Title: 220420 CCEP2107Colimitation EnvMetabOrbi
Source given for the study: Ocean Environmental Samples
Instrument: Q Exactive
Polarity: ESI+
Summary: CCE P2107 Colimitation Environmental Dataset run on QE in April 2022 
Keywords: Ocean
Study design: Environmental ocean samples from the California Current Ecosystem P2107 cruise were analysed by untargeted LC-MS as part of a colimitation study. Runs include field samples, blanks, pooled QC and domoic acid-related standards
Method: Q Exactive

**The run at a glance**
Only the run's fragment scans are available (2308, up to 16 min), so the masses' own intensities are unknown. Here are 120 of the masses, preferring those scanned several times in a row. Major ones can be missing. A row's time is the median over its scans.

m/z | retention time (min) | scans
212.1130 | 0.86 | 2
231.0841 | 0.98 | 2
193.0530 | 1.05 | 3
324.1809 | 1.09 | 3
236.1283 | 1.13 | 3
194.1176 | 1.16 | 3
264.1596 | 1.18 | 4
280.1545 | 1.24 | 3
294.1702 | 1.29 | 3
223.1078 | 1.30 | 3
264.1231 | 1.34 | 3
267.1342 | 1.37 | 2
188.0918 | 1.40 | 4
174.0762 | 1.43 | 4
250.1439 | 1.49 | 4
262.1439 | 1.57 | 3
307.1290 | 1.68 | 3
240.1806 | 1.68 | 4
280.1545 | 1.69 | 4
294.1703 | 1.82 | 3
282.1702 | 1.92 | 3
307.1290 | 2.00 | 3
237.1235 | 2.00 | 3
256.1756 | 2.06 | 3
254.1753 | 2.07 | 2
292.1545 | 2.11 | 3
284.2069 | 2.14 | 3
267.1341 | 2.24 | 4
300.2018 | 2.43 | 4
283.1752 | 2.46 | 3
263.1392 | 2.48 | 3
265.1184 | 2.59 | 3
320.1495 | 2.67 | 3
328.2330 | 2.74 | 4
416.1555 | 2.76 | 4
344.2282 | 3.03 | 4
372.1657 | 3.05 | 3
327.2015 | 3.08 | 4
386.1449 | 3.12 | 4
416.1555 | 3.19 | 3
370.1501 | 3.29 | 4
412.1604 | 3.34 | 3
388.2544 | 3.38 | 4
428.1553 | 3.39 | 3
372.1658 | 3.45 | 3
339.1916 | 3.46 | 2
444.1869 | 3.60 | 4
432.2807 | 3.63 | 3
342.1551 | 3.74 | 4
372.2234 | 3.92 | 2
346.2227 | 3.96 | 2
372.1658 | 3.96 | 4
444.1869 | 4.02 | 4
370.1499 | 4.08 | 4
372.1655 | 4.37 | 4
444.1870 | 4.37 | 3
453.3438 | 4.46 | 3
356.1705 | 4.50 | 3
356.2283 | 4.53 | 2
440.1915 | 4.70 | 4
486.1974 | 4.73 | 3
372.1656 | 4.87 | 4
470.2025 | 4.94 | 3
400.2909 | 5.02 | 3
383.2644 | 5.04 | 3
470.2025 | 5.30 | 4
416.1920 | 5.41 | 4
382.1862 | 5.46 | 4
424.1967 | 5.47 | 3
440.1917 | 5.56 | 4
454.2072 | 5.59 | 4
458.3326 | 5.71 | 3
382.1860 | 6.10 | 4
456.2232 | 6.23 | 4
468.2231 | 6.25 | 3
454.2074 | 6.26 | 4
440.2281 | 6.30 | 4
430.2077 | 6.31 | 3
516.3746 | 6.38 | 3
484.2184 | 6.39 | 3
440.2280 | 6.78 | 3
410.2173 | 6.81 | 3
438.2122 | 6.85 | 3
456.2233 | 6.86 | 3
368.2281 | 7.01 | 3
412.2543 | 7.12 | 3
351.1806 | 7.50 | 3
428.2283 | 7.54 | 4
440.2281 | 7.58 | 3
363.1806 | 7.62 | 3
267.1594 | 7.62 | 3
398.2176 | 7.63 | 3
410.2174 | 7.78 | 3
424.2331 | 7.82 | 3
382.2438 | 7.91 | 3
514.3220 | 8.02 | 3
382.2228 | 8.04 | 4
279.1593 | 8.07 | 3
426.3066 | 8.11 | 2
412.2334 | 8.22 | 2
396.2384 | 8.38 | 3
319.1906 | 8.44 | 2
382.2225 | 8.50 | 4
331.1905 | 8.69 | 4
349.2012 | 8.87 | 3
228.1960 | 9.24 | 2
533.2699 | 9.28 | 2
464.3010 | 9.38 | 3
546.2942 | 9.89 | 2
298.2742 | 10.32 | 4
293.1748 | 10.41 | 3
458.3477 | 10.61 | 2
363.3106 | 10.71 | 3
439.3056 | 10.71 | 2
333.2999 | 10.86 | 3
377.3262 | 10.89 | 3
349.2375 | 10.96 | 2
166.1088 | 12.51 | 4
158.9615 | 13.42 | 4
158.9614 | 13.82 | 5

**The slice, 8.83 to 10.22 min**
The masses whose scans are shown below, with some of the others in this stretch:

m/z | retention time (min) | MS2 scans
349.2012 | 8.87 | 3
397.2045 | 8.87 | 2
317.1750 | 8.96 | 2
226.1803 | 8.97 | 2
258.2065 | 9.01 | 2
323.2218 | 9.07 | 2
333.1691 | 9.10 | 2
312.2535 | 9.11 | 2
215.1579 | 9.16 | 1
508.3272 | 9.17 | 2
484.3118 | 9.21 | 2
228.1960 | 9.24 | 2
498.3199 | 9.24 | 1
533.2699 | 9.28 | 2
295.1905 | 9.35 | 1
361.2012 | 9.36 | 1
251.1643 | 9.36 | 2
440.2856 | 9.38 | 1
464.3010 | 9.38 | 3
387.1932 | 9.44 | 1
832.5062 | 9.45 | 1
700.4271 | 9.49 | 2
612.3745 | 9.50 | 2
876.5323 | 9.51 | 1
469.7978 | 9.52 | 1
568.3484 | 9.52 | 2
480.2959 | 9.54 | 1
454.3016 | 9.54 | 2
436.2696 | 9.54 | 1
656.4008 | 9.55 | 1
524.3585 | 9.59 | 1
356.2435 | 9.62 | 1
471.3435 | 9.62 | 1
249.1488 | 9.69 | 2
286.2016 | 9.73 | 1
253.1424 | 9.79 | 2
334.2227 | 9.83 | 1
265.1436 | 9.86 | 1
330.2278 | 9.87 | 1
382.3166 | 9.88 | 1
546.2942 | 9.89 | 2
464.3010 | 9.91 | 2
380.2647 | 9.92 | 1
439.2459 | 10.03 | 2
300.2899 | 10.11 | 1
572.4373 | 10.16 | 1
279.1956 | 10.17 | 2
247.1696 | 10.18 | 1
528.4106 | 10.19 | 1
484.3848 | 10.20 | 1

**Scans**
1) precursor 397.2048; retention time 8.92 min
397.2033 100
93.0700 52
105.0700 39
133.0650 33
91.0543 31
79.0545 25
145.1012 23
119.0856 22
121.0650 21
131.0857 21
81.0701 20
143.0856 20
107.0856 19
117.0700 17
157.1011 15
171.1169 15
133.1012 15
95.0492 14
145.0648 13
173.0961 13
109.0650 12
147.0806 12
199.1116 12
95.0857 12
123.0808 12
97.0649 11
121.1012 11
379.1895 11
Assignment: Formula candidates: C21H33O5S+, score 0.87. The first would be C21H32O5S as [M+H]+. If C21H33O5S+: assigned product ions: 199.1116 C14H15O+, 173.0961 C12H13O+, 171.1169 C13H15+, 157.1011 C12H13+, 147.0806 C10H11O+, 145.1012 C11H13+, 145.0648 C10H9O+, 143.0856 C11H11+, 133.1012 C10H13+, 133.0650 C9H9O+, 131.0857 C10H11+, 123.0808 C8H11O+, 121.1012 C9H13+, 121.0650 C8H9O+, 119.0856 C9H11+, 117.0700 C9H9+, 109.0650 C7H9O+, 107.0856 C8H11+, 105.0700 C8H9+, 97.0649 C6H9O+, 95.0857 C7H11+, 95.0492 C6H7O+, 93.0700 C7H9+, 91.0543 C7H7+, 81.0701 C6H9+, 79.0545 C6H7+.

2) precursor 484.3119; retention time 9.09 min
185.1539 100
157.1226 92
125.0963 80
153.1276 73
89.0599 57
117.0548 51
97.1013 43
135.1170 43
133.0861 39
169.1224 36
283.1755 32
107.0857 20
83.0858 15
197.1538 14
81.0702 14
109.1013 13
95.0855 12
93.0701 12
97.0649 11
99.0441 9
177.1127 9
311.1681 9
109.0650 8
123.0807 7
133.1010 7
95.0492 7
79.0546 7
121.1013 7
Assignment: Ion C22H46NO10+, likely [M+NH4]+ of C22H42O10; structure open.
Annotated peaks: 283.1755: C12H27O7+; 197.1538: C12H21O2+; 185.1539: C11H21O2+; 177.1127: C8H17O4+; 169.1224: C10H17O2+; 157.1226: C9H17O2+; 153.1276: C10H17O+; 135.1170: C10H15+; 133.1010: C10H13+; 133.0861: C6H13O3+; 125.0963: C8H13O+; 123.0807: C8H11O+; 121.1013: C9H13+; 117.0548: C5H9O3+; 109.1013: C8H13+; 109.0650: C7H9O+; 107.0857: C8H11+; 99.0441: C5H7O2+; 97.1013: C7H13+; 97.0649: C6H9O+; 95.0855: C7H11+; 95.0492: C6H7O+; 93.0701: C7H9+; 89.0599: C4H9O2+; 83.0858: C6H11+; 81.0702: C6H9+; 79.0546: C6H7+

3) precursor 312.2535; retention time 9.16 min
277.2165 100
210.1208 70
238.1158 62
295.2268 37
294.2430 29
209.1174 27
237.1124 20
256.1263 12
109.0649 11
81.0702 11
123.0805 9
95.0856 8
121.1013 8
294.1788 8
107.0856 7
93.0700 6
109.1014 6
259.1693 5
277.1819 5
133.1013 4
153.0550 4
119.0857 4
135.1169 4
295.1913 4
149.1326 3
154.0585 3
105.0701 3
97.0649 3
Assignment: Ion formula C18H34NO3+; adduct and structure open. Some main peaks are unassigned, so the spectrum may be mixed.

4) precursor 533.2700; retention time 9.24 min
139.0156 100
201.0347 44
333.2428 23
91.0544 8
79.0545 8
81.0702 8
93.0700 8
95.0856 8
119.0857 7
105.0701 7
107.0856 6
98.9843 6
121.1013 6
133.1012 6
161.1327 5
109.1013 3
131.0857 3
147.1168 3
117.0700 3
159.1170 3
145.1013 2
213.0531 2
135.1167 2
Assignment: Small ions: 161.1327 C12H17+, 133.1012 C10H13+, 121.1013 C9H13+, 119.0857 C9H11+, 107.0856 C8H11+, 105.0701 C8H9+, 95.0856 C7H11+, 93.0700 C7H9+, 91.0544 C7H7+, 81.0702 C6H9+, 79.0545 C6H7+. Formula candidates: C26H46O7PS+, score 0.10.

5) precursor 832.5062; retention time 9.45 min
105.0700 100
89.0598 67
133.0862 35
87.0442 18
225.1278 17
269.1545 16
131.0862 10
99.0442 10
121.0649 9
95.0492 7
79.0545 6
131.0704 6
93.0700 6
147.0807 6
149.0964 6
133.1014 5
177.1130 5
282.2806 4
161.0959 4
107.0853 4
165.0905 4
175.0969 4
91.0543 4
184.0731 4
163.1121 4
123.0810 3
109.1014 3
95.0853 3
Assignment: Ion C42H74NO15+, likely [M+NH4]+ of C42H70O15; structure open.
Annotated peaks: 269.1545: C18H21O2+; 225.1278: C16H17O+; 177.1130: C8H17O4+; 165.0905: C10H13O2+; 161.0959: C11H13O+; 149.0964: C10H13O+; 147.0807: C10H11O+; 133.1014: C10H13+; 133.0862: C6H13O3+; 131.0862: C10H11+; 131.0704: C6H11O3+; 121.0649: C8H9O+; 107.0853: C8H11+; 105.0700: C8H9+; 99.0442: C5H7O2+; 95.0492: C6H7O+; 93.0700: C7H9+; 89.0598: C4H9O2+; 87.0442: C4H7O2+; 79.0545: C6H7+

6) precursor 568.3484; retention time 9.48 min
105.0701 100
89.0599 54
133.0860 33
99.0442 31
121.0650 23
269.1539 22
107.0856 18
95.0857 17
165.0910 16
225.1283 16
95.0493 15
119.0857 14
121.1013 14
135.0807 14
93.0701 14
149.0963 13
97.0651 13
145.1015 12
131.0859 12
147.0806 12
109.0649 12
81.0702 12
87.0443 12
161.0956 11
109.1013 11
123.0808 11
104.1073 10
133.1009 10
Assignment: Ion C30H50NO9+, likely [M+NH4]+ of C30H46O9; structure open.
Annotated peaks: 269.1539: C18H21O2+; 225.1283: C16H17O+; 165.0910: C10H13O2+; 161.0956: C11H13O+; 149.0963: C10H13O+; 147.0806: C10H11O+; 145.1015: C11H13+; 135.0807: C9H11O+; 133.1009: C10H13+; 133.0860: C6H13O3+; 131.0859: C10H11+; 123.0808: C8H11O+; 121.1013: C9H13+; 121.0650: C8H9O+; 119.0857: C9H11+; 109.1013: C8H13+; 109.0649: C7H9O+; 107.0856: C8H11+; 105.0701: C8H9+; 99.0442: C5H7O2+; 97.0651: C6H9O+; 95.0857: C7H11+; 95.0493: C6H7O+; 93.0701: C7H9+; 89.0599: C4H9O2+; 87.0443: C4H7O2+; 81.0702: C6H9+

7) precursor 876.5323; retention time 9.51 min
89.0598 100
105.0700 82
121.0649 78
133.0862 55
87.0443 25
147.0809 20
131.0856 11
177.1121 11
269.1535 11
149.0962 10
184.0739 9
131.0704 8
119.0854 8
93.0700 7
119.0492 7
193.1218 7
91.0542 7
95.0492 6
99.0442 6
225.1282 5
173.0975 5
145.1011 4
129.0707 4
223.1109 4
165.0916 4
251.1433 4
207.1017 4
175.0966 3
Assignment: Ion C44H78NO16+, likely [M+NH4]+ of C44H74O16; structure open.
Annotated peaks: 269.1535: C18H21O2+; 225.1282: C16H17O+; 193.1218: C12H17O2+; 177.1121: C8H17O4+; 149.0962: C10H13O+; 147.0809: C10H11O+; 145.1011: C11H13+; 133.0862: C6H13O3+; 131.0856: C10H11+; 131.0704: C6H11O3+; 129.0707: C10H9+; 121.0649: C8H9O+; 119.0854: C9H11+; 119.0492: C8H7O+; 105.0700: C8H9+; 99.0442: C5H7O2+; 95.0492: C6H7O+; 93.0700: C7H9+; 91.0542: C7H7+; 89.0598: C4H9O2+; 87.0443: C4H7O2+

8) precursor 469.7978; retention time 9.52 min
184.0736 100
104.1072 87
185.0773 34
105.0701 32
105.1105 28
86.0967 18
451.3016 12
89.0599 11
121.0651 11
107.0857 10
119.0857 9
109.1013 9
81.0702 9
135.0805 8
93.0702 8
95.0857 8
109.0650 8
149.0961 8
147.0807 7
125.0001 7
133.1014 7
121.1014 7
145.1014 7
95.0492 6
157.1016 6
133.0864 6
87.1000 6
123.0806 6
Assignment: Small ions: 157.1016 C12H13+, 149.0961 C10H13O+, 145.1014 C11H13+, 135.0805 C9H11O+, 133.1014 C10H13+, 133.0864 C6H13O3+, 123.0806 C8H11O+, 121.1014 C9H13+, 121.0651 C8H9O+, 119.0857 C9H11+, 109.1013 C8H13+, 109.0650 C7H9O+, 107.0857 C8H11+, 105.0701 C8H9+, 104.1072 C5H14NO+, 95.0857 C7H11+, 95.0492 C6H7O+, 93.0702 C7H9+, 89.0599 C4H9O2+, 86.0967 C5H12N+, 81.0702 C6H9+. Commonly read as 104.1072 (choline), though other structures fit.

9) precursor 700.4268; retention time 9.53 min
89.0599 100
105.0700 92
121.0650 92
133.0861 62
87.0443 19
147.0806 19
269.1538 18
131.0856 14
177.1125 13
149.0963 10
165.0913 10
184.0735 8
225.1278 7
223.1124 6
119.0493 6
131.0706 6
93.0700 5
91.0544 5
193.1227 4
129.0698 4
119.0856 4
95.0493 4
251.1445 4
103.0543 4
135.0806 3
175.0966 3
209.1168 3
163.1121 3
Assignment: Ion C36H62NO12+, likely [M+NH4]+ of C36H58O12; structure open.
Annotated peaks: 269.1538: C18H21O2+; 225.1278: C16H17O+; 223.1124: C16H15O+; 193.1227: C12H17O2+; 177.1125: C8H17O4+; 165.0913: C10H13O2+; 149.0963: C10H13O+; 147.0806: C10H11O+; 133.0861: C6H13O3+; 131.0856: C10H11+; 131.0706: C6H11O3+; 129.0698: C10H9+; 121.0650: C8H9O+; 119.0856: C9H11+; 119.0493: C8H7O+; 105.0700: C8H9+; 93.0700: C7H9+; 91.0544: C7H7+; 89.0599: C4H9O2+; 87.0443: C4H7O2+

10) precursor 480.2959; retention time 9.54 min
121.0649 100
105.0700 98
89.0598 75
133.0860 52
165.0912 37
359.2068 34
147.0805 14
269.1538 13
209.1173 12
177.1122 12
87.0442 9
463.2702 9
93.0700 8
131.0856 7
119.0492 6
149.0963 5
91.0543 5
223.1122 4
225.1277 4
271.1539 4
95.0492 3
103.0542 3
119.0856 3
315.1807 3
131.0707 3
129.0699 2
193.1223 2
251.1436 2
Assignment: Ion formula C26H42NO7+; adduct and structure open.
Annotated peaks: 463.2702: C26H39O7+ (loss of NH3); 359.2068: C18H31O7+; 209.1173: C12H17O3+; 165.0912: C10H13O2+; 149.0963: C10H13O+; 147.0805: C10H11O+; 131.0856: C10H11+; 121.0649: C8H9O+; 119.0492: C8H7O+; 105.0700: C8H9+; 93.0700: C7H9+; 91.0543: C7H7+; 87.0442: C4H7O2+

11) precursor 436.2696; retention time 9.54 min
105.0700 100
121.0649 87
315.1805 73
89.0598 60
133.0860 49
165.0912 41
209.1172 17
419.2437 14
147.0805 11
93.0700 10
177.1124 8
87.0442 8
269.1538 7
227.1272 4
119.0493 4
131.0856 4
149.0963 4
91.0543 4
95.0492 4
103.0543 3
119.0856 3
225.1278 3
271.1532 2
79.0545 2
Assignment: Ion C24H38NO6+, likely [M+NH4]+ of C24H34O6; structure open.
Annotated peaks: 419.2437: C24H35O6+ (loss of NH3); 315.1805: C16H27O6+; 227.1272: C12H19O4+; 209.1172: C12H17O3+; 165.0912: C10H13O2+; 147.0805: C10H11O+; 131.0856: C10H11+; 121.0649: C8H9O+; 119.0493: C8H7O+; 105.0700: C8H9+; 93.0700: C7H9+; 87.0442: C4H7O2+
Chance of each structure for C24H34O6 [M+NH4]+: CC(c1ccccc1)c1ccc(OCCOCCOCCOCCOCCO)cc1 (in silico): 0.10; none of these: 0.90

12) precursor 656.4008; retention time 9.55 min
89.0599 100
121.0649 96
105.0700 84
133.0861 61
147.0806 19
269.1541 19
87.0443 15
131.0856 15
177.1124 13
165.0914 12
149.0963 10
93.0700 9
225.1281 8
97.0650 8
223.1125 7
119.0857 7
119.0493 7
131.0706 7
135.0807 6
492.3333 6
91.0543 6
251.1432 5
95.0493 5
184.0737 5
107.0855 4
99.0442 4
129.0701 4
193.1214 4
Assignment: Ion C34H58NO11+, likely [M+NH4]+ of C34H54O11; structure open.
Annotated peaks: 492.3333: C28H46NO6+; 269.1541: C18H21O2+; 251.1432: C18H19O+; 225.1281: C16H17O+; 223.1125: C16H15O+; 177.1124: C8H17O4+; 165.0914: C10H13O2+; 149.0963: C10H13O+; 147.0806: C10H11O+; 135.0807: C9H11O+; 133.0861: C6H13O3+; 131.0856: C10H11+; 131.0706: C6H11O3+; 129.0701: C10H9+; 121.0649: C8H9O+; 119.0857: C9H11+; 119.0493: C8H7O+; 107.0855: C8H11+; 105.0700: C8H9+; 99.0442: C5H7O2+; 97.0650: C6H9O+; 95.0493: C6H7O+; 93.0700: C7H9+; 91.0543: C7H7+; 89.0599: C4H9O2+; 87.0443: C4H7O2+
Chance of each structure for C34H54O11 [M+NH4]+: CC(c1ccccc1)c1ccc(OCCOCCOCCOCCOCCOCCOCCOCCOCCOCCO)cc1 (in silico): 0.08; CC(c1ccccc1)c1ccccc1OCCOCCOCCOCCOCCOCCOCCOCCOCCOCCO (in silico): 0.03; none of these: 0.89

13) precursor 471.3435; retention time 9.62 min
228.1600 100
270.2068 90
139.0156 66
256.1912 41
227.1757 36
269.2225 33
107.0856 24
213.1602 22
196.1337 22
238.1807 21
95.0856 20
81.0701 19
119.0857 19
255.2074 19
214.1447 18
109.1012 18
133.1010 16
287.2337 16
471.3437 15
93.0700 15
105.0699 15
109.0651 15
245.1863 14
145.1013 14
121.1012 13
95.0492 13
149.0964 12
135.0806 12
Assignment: Ion C25H47N2O6+, likely [M+H]+ of C25H46N2O6; structure open.
Annotated peaks: 471.3437: precursor; 287.2337: C15H31N2O3+; 270.2068: C15H28NO3+; 269.2225: C15H29N2O2+; 256.1912: C14H26NO3+; 255.2074: C14H27N2O2+; 245.1863: C12H25N2O3+; 238.1807: C14H24NO2+; 228.1600: C12H22NO3+; 227.1757: C12H23N2O2+; 214.1447: C11H20NO3+; 213.1602: C11H21N2O2+; 196.1337: C11H18NO2+; 149.0964: C10H13O+; 145.1013: C11H13+; 135.0806: C9H11O+; 133.1010: C10H13+; 121.1012: C9H13+; 119.0857: C9H11+; 109.1012: C8H13+; 109.0651: C7H9O+; 107.0856: C8H11+; 105.0699: C8H9+; 95.0856: C7H11+; 95.0492: C6H7O+; 93.0700: C7H9+; 81.0701: C6H9+

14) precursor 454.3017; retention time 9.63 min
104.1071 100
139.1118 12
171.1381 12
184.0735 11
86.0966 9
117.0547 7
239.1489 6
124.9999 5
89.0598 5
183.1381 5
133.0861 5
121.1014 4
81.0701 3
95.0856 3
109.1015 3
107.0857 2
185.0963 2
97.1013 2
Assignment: Tentative composition C21H44NO9+. A better scan would help confirm this.
Annotated peaks: 239.1489: C10H23O6+; 183.1381: C11H19O2+; 171.1381: C10H19O2+; 139.1118: C9H15O+; 133.0861: C6H13O3+; 121.1014: C9H13+; 117.0547: C5H9O3+; 89.0598: C4H9O2+

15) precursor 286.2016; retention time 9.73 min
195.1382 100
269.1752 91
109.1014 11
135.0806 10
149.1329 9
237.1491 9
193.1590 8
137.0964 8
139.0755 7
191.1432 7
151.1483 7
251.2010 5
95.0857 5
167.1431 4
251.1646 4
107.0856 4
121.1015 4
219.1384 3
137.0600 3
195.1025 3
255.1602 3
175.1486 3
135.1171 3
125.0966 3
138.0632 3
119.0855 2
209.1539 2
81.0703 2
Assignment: Ion formula C15H28NO4+; adduct and structure open.
Annotated peaks: 269.1752: C15H25O4+ (loss of NH3); 237.1491: C14H21O3+; 195.1382: C12H19O2+ (loss of C3H9NO2); 193.1590: C13H21O+ (loss of C2H7NO3); 191.1432: C13H19O+; 151.1483: C11H19+; 149.1329: C11H17+; 139.0755: C8H11O2+; 137.0964: C9H13O+; 135.0806: C9H11O+; 109.1014: C8H13+; 95.0857: C7H11+

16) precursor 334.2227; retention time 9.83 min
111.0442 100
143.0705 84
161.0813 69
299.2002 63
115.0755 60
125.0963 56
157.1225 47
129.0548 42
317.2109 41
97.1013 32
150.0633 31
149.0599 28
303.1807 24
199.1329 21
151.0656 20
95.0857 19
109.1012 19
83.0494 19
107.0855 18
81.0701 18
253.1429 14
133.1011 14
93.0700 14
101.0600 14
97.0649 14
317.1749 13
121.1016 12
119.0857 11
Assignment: Ion C16H32NO6+, likely [M+NH4]+ of C16H28O6; structure open. Likely class: Fatty Acyls.
Annotated peaks: 303.1807: C15H27O6+ (loss of CH5N); 253.1429: C14H21O4+; 199.1329: C11H19O3+; 161.0813: C7H13O4+; 157.1225: C9H17O2+; 149.0599: C9H9O2+; 143.0705: C7H11O3+; 133.1011: C10H13+; 129.0548: C6H9O3+; 125.0963: C8H13O+; 121.1016: C9H13+; 119.0857: C9H11+; 115.0755: C6H11O2+; 111.0442: C6H7O2+; 109.1012: C8H13+; 107.0855: C8H11+; 101.0600: C5H9O2+; 97.1013: C7H13+; 97.0649: C6H9O+; 95.0857: C7H11+; 93.0700: C7H9+; 83.0494: C5H7O+; 81.0701: C6H9+

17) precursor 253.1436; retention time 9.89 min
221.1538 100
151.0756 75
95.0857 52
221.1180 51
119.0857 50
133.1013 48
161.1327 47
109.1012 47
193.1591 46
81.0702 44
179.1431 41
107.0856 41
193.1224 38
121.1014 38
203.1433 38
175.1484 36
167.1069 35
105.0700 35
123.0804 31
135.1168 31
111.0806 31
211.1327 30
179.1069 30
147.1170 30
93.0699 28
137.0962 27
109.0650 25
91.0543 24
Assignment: Ion formula C14H21O4+; adduct and structure open.
Annotated peaks: 221.1180: C13H17O3+ (loss of CH4O); 211.1327: C12H19O3+ (loss of C2H2O); 193.1224: C12H17O2+ (loss of C2H4O2); 179.1431: C12H19O+ (loss of C2H2O3); 179.1069: C11H15O2+ (loss of C3H6O2); 175.1484: C13H19+ (loss of CH2O4); 167.1069: C10H15O2+ (loss of C4H6O2); 161.1327: C12H17+ (loss of C2H4O4); 151.0756: C9H11O2+; 147.1170: C11H15+; 137.0962: C9H13O+; 135.1168: C10H15+; 133.1013: C10H13+; 123.0804: C8H11O+; 121.1014: C9H13+; 119.0857: C9H11+; 111.0806: C7H11O+; 109.1012: C8H13+; 109.0650: C7H9O+; 107.0856: C8H11+; 105.0700: C8H9+; 95.0857: C7H11+; 93.0699: C7H9+; 91.0543: C7H7+; 81.0702: C6H9+

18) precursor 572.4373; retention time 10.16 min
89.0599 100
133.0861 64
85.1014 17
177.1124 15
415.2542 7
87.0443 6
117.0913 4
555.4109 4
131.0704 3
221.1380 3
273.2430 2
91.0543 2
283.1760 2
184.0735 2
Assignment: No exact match. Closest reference: Polidocanol, CCCCCCCCCCCCOCCOCCOCCOCCOCCOCCOCCOCCOCCO ([M+NH4]+ 600.4681), shifted by -28.0313 (-C2H4). Formula C28H58O10, [M+NH4]+. Likely change: C2H4 fewer (chain two carbons shorter). The scaffold is a hypothesis.
Annotated peaks: 555.4109: C28H59O10+ (loss of NH3); 415.2542: C18H39O10+; 283.1760: C12H27O7+; 273.2430: C16H33O3+; 221.1380: C10H21O5+; 177.1124: C8H17O4+; 133.0861: C6H13O3+; 131.0704: C6H11O3+; 117.0913: C6H13O2+; 89.0599: C4H9O2+; 87.0443: C4H7O2+; 85.1014: C6H13+

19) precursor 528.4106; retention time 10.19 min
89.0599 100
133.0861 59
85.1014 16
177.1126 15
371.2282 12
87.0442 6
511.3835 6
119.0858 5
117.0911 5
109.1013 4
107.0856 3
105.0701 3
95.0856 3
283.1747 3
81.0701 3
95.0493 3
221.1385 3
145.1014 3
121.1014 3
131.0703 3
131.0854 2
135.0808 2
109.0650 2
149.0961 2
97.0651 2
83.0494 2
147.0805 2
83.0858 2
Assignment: Ion C26H58NO9+, likely [M+NH4]+ of C26H54O9; structure open. Likely class: Organooxygen compounds.
Annotated peaks: 511.3835: C26H55O9+ (loss of NH3); 371.2282: C16H35O9+; 177.1126: C8H17O4+; 133.0861: C6H13O3+; 119.0858: C9H11+; 117.0911: C6H13O2+; 89.0599: C4H9O2+; 87.0442: C4H7O2+; 85.1014: C6H13+
Chance of each structure for C26H54O9 [M+NH4]+: CCCCCCCCCCOCCOCCOCCOCCOCCOCCOCCOCCO: 0.46; CC(C)CCCCCCCOCCOCCOCCOCCOCCOCCOCCOCCO: 0.05; none of these: 0.49

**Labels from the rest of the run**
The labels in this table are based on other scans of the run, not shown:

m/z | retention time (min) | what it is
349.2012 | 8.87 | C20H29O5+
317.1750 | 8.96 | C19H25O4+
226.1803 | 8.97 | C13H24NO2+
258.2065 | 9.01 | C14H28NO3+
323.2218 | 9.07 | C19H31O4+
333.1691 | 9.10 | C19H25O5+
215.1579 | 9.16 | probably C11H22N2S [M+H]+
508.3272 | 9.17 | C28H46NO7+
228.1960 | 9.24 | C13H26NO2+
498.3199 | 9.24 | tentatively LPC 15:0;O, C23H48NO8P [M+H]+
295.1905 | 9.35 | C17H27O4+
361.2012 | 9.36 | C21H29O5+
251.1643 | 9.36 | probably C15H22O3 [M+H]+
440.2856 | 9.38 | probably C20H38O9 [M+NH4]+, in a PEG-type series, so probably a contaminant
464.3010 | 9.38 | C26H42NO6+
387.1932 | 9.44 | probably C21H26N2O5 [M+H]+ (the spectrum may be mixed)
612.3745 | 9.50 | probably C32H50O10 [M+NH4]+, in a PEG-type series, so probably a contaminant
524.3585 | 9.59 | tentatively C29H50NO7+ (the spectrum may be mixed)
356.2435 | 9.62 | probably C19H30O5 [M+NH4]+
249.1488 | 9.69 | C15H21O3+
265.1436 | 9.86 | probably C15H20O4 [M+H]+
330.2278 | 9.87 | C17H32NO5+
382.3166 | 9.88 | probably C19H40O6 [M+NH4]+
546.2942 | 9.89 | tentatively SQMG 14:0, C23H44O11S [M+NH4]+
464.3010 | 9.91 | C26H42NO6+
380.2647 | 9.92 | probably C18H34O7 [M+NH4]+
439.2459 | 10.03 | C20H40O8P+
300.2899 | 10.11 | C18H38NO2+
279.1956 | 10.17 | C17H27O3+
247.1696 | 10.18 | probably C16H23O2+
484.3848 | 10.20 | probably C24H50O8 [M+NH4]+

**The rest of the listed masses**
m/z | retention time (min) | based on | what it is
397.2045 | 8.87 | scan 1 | unknown
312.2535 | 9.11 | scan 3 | probably C18H34NO3+ (the spectrum may be mixed)
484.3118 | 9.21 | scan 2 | probably C22H42O10 [M+NH4]+, in a PEG-type series, so probably a contaminant
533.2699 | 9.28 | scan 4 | unknown
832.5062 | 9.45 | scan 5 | probably C42H70O15 [M+NH4]+, in a PEG-type series, so probably a contaminant
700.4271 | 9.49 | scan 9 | probably C36H58O12 [M+NH4]+, in a PEG-type series, so probably a contaminant
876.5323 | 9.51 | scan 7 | probably C44H74O16 [M+NH4]+, in a PEG-type series, so probably a contaminant
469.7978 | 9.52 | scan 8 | unknown
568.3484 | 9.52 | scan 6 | probably C30H46O9 [M+NH4]+, in a PEG-type series, so probably a contaminant
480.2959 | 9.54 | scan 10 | C26H42NO7+
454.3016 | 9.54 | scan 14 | tentatively C21H44NO9+
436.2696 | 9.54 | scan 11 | probably C24H34O6 [M+NH4]+
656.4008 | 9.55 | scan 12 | probably C34H54O11 [M+NH4]+, in a PEG-type series, so probably a contaminant
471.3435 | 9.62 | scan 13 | probably C25H46N2O6 [M+H]+
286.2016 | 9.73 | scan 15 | C15H28NO4+
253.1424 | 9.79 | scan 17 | C14H21O4+
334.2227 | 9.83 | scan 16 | probably C16H28O6 [M+NH4]+
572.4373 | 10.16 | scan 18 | probably C28H58O10 [M+NH4]+
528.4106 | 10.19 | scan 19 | probably C26H54O9 [M+NH4]+